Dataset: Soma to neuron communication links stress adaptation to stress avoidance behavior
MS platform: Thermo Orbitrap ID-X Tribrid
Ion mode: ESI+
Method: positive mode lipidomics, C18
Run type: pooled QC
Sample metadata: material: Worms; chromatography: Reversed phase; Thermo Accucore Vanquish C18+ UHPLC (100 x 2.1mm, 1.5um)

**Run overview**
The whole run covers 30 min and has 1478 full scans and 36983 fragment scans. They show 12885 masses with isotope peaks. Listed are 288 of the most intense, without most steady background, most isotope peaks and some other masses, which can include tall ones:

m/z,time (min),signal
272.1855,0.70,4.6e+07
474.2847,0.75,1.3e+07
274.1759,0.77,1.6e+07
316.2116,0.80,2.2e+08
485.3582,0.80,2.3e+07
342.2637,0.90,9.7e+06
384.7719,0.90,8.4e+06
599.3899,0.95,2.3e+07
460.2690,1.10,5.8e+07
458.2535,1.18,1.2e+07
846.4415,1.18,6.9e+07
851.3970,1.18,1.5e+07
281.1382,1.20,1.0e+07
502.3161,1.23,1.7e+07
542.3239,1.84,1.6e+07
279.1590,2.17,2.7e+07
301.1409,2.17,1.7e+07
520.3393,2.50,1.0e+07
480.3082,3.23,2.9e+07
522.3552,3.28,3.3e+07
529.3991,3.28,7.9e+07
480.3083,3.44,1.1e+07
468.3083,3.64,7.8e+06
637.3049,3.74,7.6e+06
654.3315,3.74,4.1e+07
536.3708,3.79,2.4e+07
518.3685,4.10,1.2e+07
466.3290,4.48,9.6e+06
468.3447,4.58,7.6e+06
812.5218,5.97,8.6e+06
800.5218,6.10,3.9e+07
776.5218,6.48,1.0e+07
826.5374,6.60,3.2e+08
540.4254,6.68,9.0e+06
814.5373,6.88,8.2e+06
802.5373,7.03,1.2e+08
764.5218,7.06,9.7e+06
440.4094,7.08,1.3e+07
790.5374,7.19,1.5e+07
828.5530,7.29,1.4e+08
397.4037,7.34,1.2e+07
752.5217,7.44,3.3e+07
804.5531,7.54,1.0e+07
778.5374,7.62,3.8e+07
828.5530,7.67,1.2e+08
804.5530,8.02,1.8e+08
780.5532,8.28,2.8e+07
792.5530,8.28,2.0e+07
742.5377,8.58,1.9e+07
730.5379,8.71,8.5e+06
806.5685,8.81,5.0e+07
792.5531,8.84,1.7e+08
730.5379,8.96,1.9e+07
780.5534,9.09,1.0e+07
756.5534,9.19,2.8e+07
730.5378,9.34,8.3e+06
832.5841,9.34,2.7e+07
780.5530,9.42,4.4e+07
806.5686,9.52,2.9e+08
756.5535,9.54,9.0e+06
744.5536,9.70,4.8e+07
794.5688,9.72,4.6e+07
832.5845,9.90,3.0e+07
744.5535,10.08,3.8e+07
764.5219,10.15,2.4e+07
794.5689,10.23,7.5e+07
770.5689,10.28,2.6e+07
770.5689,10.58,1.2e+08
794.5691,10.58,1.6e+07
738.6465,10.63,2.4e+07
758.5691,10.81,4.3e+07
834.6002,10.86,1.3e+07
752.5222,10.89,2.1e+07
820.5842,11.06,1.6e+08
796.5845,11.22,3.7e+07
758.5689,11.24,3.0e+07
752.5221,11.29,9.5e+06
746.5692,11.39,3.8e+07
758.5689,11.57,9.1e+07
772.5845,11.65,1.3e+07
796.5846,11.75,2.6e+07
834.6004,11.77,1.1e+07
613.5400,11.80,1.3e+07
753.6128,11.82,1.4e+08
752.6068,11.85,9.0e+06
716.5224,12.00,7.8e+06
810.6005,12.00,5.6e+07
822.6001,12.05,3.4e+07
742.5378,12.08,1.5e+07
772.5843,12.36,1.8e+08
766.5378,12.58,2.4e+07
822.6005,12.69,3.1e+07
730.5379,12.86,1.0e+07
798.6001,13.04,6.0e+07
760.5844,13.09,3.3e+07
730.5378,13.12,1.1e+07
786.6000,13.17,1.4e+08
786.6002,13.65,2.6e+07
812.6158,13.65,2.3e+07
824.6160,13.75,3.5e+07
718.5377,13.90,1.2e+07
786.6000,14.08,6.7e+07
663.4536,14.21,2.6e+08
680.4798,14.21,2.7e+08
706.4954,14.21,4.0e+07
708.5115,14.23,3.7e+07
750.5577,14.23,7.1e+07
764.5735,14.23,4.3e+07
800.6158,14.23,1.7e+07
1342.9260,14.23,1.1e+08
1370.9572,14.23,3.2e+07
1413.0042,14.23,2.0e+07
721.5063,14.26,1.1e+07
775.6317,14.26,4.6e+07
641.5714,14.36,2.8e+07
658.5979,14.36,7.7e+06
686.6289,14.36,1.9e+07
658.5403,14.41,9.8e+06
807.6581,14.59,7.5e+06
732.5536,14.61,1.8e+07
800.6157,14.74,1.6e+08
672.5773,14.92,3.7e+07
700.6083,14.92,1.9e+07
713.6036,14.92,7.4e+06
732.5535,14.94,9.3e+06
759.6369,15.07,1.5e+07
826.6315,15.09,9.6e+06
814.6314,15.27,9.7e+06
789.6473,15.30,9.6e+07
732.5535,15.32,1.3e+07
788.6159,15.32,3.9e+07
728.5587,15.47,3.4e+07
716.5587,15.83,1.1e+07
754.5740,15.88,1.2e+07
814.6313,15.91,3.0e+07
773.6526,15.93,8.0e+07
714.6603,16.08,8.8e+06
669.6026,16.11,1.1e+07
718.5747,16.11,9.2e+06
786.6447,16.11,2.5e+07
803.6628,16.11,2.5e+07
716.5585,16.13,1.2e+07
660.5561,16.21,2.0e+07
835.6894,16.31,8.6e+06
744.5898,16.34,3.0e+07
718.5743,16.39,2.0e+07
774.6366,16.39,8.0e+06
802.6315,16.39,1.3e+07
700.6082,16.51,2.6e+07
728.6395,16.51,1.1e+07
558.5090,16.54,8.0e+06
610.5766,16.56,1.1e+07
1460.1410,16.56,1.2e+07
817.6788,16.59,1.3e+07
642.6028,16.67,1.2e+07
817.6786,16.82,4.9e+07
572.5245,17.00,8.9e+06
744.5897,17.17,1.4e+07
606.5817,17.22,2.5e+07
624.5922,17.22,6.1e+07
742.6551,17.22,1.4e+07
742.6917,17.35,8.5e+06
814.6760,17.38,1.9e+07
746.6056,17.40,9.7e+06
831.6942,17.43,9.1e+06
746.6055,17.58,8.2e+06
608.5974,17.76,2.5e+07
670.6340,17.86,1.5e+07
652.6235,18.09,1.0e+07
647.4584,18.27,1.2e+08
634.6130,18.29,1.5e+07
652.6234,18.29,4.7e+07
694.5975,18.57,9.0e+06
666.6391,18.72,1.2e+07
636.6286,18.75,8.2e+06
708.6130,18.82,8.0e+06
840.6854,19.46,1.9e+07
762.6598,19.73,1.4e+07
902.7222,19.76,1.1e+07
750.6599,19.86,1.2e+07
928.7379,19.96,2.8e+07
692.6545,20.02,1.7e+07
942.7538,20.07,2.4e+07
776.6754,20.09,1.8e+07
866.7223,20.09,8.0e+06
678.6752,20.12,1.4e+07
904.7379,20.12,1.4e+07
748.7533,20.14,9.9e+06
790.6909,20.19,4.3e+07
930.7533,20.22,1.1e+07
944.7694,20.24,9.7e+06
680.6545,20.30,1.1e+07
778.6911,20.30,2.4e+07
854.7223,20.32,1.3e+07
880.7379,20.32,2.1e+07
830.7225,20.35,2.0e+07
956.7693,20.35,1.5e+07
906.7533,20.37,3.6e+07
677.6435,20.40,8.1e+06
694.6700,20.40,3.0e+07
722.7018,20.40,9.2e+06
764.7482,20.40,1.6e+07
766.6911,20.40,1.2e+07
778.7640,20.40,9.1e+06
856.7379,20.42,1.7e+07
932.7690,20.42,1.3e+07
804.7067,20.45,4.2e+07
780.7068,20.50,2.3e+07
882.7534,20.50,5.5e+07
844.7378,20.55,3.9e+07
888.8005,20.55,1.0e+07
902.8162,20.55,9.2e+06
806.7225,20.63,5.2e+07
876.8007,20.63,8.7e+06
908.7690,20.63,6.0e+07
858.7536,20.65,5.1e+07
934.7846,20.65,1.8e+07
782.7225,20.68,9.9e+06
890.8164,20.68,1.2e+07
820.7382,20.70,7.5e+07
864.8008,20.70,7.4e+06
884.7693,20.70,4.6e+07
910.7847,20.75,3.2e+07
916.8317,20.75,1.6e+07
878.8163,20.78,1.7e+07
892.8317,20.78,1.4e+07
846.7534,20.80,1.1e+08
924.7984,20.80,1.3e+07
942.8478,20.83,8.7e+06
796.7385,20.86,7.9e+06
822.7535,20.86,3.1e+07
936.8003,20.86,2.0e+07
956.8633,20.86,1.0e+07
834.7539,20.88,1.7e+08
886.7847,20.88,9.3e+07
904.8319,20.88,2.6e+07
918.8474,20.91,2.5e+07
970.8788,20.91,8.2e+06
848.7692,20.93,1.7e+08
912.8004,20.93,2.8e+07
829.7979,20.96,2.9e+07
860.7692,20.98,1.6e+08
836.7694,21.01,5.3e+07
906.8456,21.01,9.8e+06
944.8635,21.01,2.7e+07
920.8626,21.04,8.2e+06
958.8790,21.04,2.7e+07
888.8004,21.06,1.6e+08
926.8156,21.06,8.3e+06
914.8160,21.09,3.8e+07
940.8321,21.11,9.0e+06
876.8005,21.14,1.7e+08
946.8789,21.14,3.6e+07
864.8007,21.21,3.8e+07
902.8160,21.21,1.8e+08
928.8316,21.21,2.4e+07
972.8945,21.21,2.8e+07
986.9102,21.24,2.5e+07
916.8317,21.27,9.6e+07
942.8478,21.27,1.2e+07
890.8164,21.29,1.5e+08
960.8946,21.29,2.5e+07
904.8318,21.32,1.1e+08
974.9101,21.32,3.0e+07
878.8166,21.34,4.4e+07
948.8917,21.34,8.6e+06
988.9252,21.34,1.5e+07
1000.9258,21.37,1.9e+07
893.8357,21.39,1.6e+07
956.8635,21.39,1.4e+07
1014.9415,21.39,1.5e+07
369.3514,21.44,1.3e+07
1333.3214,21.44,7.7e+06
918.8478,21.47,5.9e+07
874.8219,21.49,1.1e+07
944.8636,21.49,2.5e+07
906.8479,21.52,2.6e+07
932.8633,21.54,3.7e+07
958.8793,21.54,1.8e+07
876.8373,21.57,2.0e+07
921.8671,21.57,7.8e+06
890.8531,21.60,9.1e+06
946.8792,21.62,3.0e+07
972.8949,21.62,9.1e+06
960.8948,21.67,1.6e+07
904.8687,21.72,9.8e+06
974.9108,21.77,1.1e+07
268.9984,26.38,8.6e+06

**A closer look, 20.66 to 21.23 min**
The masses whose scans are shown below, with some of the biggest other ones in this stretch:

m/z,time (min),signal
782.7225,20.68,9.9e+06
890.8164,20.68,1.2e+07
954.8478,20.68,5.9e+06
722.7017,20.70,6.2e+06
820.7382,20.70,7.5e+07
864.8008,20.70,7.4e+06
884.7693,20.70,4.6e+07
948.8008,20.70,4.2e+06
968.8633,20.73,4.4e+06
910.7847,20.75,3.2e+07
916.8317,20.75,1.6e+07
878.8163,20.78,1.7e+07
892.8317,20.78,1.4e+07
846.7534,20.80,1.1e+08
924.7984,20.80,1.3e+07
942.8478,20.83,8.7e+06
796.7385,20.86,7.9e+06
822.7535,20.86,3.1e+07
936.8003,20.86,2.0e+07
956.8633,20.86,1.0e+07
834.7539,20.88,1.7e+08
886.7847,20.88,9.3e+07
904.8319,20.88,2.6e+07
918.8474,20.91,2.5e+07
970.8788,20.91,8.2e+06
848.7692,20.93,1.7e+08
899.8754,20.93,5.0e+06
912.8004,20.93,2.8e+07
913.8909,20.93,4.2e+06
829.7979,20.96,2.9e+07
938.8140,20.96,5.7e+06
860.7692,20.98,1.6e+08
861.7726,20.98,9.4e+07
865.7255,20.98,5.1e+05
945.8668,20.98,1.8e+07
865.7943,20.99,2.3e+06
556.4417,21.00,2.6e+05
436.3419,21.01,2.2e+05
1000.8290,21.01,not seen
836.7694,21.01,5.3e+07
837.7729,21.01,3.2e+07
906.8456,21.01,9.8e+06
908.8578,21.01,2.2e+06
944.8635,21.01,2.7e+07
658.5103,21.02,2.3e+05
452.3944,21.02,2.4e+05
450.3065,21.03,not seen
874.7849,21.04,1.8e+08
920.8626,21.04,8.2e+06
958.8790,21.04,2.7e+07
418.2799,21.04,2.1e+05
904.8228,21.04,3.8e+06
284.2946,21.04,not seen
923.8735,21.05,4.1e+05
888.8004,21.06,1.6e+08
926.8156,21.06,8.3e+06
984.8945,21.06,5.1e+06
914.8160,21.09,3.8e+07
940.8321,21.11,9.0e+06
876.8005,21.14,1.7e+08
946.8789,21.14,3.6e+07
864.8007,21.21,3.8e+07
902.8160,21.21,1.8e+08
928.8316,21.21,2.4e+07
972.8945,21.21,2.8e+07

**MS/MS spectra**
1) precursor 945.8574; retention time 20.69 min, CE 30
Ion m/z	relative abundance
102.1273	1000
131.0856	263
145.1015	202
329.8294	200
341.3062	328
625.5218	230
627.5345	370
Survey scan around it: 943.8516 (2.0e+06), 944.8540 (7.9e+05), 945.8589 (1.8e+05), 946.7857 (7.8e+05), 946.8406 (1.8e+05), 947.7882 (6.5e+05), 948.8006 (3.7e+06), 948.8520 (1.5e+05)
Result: Composition C59H113N2O6+; not identified further. Another ion of the same compound would help confirm this. Confidence 0.94.
Fragment ions: 102.1273 C6H16N+ | 131.0856 C10H11+ | 145.1015 C11H13+ | 341.3062 C24H39N+•

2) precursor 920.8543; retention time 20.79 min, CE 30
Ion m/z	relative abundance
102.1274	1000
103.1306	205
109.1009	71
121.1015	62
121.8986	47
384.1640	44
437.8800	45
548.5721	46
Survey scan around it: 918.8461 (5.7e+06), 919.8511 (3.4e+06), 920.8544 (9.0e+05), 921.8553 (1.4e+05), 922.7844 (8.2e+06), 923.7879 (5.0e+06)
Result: Best ion formula, uncertain: C58H112NO6+. What was isolated is the M+2 isotope of that ion. Confidence 0.86.

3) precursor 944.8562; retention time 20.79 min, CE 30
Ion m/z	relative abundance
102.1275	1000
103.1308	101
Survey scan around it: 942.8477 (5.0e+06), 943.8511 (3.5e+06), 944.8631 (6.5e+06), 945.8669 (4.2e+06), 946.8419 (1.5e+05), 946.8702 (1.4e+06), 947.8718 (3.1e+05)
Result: Best ion formula, uncertain: C60H112NO6+. What was isolated is the M+2 isotope of that ion. Confidence 0.77.

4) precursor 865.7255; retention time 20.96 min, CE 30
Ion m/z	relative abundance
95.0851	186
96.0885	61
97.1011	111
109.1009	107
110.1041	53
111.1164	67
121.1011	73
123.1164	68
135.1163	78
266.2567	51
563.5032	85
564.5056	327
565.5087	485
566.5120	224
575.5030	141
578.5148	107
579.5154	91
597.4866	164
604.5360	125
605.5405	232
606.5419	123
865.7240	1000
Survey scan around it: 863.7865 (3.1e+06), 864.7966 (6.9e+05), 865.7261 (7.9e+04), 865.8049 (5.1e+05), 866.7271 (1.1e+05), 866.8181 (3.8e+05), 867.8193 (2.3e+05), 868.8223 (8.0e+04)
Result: Small ions: 135.1163 C10H15+, 123.1164 C9H15+, 121.1011 C9H13+, 111.1164 C8H15+, 109.1009 C8H13+, 97.1011 C7H13+, 95.0851 C7H11+. The spectrum may be mixed.

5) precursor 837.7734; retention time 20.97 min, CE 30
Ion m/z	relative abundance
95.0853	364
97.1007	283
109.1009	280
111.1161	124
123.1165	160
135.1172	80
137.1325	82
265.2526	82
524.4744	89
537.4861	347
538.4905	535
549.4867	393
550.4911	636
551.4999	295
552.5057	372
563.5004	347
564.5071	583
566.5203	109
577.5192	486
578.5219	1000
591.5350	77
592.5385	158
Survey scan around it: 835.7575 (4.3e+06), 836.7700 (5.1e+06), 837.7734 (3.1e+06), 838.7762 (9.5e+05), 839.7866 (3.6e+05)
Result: Composition C52H102NO6+; not identified further. What was isolated is the M+1 isotope of that ion.

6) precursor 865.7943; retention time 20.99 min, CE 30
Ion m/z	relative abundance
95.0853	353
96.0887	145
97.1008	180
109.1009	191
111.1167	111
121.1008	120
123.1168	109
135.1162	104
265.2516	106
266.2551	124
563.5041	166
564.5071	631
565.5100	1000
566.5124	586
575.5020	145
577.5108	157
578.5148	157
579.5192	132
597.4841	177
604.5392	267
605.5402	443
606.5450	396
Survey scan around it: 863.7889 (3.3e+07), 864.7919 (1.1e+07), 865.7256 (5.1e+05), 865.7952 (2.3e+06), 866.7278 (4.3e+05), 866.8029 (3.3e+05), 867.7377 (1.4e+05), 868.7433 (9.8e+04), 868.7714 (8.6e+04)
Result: Composition C53H105N2O6+; not identified further. Another ion of the same compound would help confirm this.

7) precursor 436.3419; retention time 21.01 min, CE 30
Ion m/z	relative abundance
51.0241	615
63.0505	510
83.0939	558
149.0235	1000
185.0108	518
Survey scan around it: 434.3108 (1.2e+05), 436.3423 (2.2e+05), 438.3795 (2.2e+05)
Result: Best ion formula, uncertain: C26H46NO4+.

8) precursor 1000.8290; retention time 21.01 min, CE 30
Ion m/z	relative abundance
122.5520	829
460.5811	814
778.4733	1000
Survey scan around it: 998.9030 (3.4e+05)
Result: Best ion formula, uncertain: C63H111NNaO6+. Another ion of the same compound would help confirm this. Much of the strong signal is not assigned to this ion.

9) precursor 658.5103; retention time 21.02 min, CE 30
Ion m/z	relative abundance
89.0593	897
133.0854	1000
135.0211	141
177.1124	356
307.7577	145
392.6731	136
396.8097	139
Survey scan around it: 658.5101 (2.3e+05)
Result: Ion C33H72NO11+, likely [M+NH4]+ of C33H68O11; structure open. Confidence 0.76. Class: Organooxygen compounds.
Fragment ions: 89.0593 C4H9O2+ | 133.0854 C6H13O3+ | 177.1124 C8H17O4+
Ranked candidates for C33H68O11 [M+NH4]+: C13-Alcohol-10-ethoxylate, CCCCCCCCCCCCCOCCOCCOCCOCCOCCOCCOCCOCCOCCOCCO 0.22 | CCCCCCCCCCCC(C)OCCOCCOCCOCCOCCOCCOCCOCCOCCOCCO 0.20 | CC(C)CCCCCCCCCCOCCOCCOCCOCCOCCOCCOCCOCCOCCOCCO 0.05 | something else 0.53

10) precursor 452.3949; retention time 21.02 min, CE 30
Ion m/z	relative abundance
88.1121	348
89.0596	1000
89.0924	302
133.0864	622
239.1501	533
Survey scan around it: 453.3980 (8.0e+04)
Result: Best ion formula, uncertain: C24H54NO6+. Confidence 0.78. Class: Organooxygen compounds. This scan alone may not settle the call.

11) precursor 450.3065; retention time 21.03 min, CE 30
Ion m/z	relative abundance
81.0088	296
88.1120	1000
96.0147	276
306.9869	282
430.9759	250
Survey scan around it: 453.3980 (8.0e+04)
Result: Best ion formula, uncertain: C22H44NO8+. Another ion of the same compound would help confirm this. Much of the strong signal is not assigned to this ion.

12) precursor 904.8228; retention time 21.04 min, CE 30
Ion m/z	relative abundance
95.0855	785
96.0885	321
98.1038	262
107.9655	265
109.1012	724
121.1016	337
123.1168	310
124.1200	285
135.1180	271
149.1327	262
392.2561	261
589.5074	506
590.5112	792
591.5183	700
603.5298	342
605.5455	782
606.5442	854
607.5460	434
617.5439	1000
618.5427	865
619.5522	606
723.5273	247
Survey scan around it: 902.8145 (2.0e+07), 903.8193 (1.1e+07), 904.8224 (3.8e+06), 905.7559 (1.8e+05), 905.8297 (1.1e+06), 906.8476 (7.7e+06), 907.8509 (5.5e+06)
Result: Best ion formula, uncertain: C57H108NO6+. What was isolated is the M+2 isotope of that ion.

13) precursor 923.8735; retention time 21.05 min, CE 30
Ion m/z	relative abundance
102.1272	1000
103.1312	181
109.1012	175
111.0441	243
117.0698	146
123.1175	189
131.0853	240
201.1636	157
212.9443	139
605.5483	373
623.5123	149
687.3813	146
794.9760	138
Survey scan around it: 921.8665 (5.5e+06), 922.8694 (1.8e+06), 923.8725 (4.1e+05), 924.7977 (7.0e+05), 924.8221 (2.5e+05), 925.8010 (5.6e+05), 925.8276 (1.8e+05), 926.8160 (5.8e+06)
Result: Composition C57H115N2O6+; not identified further. Another ion of the same compound would help confirm this. Confidence 0.95.
Fragment ions: 102.1272 C6H16N+ | 109.1012 C8H13+ | 111.0441 C6H7O2+ | 117.0698 C9H9+ | 123.1175 C9H15+ | 131.0853 C10H11+ | 201.1636 C15H21+

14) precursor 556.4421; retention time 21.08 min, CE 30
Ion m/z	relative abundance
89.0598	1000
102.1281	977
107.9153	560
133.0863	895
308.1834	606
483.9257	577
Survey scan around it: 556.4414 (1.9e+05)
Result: Composition C28H62NO9+; not identified further. Confidence 0.96.
Fragment ions: 89.0598 C4H9O2+ | 133.0863 C6H13O3+

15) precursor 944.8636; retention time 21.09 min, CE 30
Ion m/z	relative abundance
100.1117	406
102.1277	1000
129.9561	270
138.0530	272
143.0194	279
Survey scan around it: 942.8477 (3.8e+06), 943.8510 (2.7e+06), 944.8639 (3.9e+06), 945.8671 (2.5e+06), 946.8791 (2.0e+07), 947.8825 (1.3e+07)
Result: Best ion formula, uncertain: C60H114NO6+. Confidence 0.88.

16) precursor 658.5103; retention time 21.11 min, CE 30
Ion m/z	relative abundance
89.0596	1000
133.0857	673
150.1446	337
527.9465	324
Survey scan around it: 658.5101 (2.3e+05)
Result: Ion C33H72NO11+, likely [M+NH4]+ of C33H68O11; structure open. Confidence 0.72.
Fragment ions: 89.0596 C4H9O2+ | 133.0857 C6H13O3+
Ranked candidates for C33H68O11 [M+NH4]+: C13-Alcohol-10-ethoxylate, CCCCCCCCCCCCCOCCOCCOCCOCCOCCOCCOCCOCCOCCOCCO 0.26 | something else 0.74

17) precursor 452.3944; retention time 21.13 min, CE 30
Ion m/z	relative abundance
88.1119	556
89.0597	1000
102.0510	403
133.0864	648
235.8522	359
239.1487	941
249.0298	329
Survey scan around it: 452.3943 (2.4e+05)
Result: Best ion formula, uncertain: C24H54NO6+. Confidence 0.80. Class: Organooxygen compounds.
Fragment ions: 239.1487 C10H23O6+

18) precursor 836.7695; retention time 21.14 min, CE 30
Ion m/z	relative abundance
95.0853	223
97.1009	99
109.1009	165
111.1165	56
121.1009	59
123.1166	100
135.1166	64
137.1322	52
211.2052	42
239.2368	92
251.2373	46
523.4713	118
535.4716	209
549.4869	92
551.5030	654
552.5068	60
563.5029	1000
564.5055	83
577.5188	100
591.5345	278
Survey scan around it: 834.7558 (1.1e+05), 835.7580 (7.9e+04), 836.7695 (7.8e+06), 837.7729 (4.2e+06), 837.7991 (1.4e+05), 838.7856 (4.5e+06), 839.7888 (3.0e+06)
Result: [M+NH4]+ of TG 49:1, C52H98O6 (rule-based lipid annotation). Sum composition; the individual chains are not resolved.
Fragment ions: 95.0853 C7H11+ | 97.1009 C7H13+ | 109.1009 C8H13+ | 111.1165 C8H15+ | 121.1009 C9H13+ | 123.1166 C9H15+ | 135.1166 C10H15+ | 137.1322 C10H17+ | 211.2052 C14H27O+ | 239.2368 C16H31O+ | 251.2373 C17H31O+ | 523.4713 C33H63O4+ | 535.4716 C34H63O4+ | 549.4869 C35H65O4+ | 551.5030 C35H67O4+ | 563.5029 C36H67O4+ | 577.5188 C37H69O4+ | 591.5345 C38H71O4+

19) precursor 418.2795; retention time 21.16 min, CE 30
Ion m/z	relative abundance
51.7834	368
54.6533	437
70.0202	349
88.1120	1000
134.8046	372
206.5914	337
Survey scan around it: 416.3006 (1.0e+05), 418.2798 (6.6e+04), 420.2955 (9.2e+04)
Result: Best ion formula, uncertain: C21H40NO7+. Another ion of the same compound would help confirm this. Much of the strong signal is not assigned to this ion.

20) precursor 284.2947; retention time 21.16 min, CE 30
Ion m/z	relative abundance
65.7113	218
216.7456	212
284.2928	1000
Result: Best ion formula, uncertain: C18H38NO+. This scan alone may not settle the call.

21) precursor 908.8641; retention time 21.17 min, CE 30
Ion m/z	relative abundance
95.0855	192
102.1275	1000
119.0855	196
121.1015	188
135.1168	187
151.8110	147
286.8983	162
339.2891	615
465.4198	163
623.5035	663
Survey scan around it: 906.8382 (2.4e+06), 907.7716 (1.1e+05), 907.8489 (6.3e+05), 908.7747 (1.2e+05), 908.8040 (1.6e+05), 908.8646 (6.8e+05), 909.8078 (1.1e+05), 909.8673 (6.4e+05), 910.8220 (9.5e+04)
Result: Best ion formula, uncertain: C57H114NO6+. Confidence 0.76.
Fragment ions: 95.0855 C7H11+ | 119.0855 C9H11+ | 121.1015 C9H13+ | 135.1168 C10H15+ | 339.2891 C21H39O3+

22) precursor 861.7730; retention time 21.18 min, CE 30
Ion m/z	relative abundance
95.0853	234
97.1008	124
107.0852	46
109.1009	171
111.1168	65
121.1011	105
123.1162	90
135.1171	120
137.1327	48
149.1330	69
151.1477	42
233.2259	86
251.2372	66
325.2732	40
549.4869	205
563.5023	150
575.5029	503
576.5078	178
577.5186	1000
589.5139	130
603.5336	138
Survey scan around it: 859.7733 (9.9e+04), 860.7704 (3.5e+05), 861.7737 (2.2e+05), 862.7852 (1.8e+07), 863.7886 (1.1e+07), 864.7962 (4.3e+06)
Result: Best ion formula, uncertain: C54H102NO6+.

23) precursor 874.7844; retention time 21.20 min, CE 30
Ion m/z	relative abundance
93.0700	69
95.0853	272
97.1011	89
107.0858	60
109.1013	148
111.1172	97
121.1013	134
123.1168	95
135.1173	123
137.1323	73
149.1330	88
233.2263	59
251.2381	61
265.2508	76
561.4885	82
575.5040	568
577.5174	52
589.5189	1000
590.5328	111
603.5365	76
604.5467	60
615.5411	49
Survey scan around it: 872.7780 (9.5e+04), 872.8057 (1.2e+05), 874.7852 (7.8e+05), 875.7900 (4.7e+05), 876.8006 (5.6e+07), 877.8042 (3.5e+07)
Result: triacylglycerol; TG 52:3; C55H100O6; [M+NH4]+.
Fragment ions: 93.0700 C7H9+ | 95.0853 C7H11+ | 97.1011 C7H13+ | 107.0858 C8H11+ | 109.1013 C8H13+ | 111.1172 C8H15+ | 121.1013 C9H13+ | 123.1168 C9H15+ | 135.1173 C10H15+ | 137.1323 C10H17+ | 149.1330 C11H17+ | 233.2263 C17H29+ | 575.5040 C37H67O4+ | 577.5174 C37H69O4+ | 589.5189 C38H69O4+ | 590.5328 C34H72NO6+

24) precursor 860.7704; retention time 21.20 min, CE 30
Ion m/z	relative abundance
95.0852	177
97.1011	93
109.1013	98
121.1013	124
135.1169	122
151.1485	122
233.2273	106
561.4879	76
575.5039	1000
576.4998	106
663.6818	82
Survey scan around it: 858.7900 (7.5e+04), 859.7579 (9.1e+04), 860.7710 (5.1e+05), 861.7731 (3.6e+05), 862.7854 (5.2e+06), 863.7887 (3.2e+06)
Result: Ion C54H102NO6+, likely [M+NH4]+ of C54H98O6; structure open. Confidence 0.96. Class: Glycerolipids.
Fragment ions: 95.0852 C7H11+ | 97.1011 C7H13+ | 109.1013 C8H13+ | 121.1013 C9H13+ | 135.1169 C10H15+ | 151.1485 C11H19+ | 561.4879 C36H65O4+ | 575.5039 C37H67O4+

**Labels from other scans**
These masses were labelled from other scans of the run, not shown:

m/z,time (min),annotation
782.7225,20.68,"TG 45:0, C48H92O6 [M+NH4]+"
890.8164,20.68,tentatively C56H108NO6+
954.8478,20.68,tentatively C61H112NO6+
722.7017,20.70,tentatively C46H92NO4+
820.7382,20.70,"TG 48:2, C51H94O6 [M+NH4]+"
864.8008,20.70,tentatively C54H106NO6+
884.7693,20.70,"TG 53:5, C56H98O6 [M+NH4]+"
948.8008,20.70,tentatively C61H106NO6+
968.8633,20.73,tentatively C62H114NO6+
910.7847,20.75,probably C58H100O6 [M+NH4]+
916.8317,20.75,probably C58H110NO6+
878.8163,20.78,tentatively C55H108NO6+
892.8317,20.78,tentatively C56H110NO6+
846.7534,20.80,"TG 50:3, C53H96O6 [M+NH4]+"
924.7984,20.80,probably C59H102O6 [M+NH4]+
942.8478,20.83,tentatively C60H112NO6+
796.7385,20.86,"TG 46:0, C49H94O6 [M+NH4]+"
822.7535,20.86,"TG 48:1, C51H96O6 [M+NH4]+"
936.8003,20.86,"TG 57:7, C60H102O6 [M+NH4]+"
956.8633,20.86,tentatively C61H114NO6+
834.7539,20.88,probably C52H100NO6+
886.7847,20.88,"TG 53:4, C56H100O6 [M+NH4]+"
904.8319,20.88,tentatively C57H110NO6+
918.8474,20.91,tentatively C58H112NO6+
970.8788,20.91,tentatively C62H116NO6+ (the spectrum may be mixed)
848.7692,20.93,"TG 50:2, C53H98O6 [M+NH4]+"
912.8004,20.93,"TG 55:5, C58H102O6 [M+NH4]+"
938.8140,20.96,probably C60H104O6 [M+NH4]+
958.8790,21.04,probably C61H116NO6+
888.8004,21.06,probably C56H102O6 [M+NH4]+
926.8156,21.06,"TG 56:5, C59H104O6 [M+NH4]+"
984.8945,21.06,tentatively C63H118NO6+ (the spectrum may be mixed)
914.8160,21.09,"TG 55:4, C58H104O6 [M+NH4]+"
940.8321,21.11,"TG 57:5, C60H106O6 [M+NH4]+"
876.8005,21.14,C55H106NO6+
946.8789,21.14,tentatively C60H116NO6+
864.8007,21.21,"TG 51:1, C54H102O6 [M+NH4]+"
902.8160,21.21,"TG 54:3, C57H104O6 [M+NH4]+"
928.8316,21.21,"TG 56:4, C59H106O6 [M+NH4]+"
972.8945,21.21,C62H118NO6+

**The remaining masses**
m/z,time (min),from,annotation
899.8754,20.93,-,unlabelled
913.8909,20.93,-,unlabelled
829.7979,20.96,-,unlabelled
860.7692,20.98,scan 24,probably C54H98O6 [M+NH4]+
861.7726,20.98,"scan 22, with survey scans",probably an isotope peak of 860.7692
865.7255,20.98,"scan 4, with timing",probably [M+Na]+ of the molecule that gives 860.7692 (C54H98O6)
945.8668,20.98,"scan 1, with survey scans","probably an isotope peak of 944.8635, and not the ion that its scan alone suggests"
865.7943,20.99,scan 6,probably C53H105N2O6+
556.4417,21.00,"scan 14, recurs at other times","C28H62NO9+ (perhaps background, or a peak's tail)"
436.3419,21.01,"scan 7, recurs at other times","tentatively C26H46NO4+ (perhaps background, or a peak's tail)"
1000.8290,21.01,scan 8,"tentatively C63H111NNaO6+ (the spectrum may be mixed) (not in the survey scan, so doubtful)"
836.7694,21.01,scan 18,"TG 49:1, C52H98O6 [M+NH4]+"
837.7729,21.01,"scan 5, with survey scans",probably an isotope peak of 836.7694
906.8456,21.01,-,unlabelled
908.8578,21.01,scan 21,tentatively C57H114NO6+
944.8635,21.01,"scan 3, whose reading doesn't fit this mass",unlabelled
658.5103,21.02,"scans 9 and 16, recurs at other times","probably C33H68O11 [M+NH4]+ (perhaps background, or a peak's tail)"
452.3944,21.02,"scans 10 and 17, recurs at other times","tentatively C24H54NO6+ (perhaps background, or a peak's tail)"
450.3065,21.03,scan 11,"tentatively C22H44NO8+ (the spectrum may be mixed) (not in the survey scan, so doubtful)"
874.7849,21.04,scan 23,"TG 52:3, C55H100O6 [M+NH4]+"
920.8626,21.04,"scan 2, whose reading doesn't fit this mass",unlabelled
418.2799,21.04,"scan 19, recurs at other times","tentatively C21H40NO7+ (the spectrum may be mixed) (perhaps background, or a peak's tail)"
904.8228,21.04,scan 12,perhaps an isotope peak of C57H108NO6+
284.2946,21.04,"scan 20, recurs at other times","tentatively C18H38NO+ (not in the survey scan, so doubtful) (perhaps background, or a peak's tail)"
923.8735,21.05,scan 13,probably C57H115N2O6+

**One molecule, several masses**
- At 20.98 min, 2 masses probably come from one molecule, C54H98O6: 860.7692 [M+NH4]+ and 865.7255 [M+Na]+.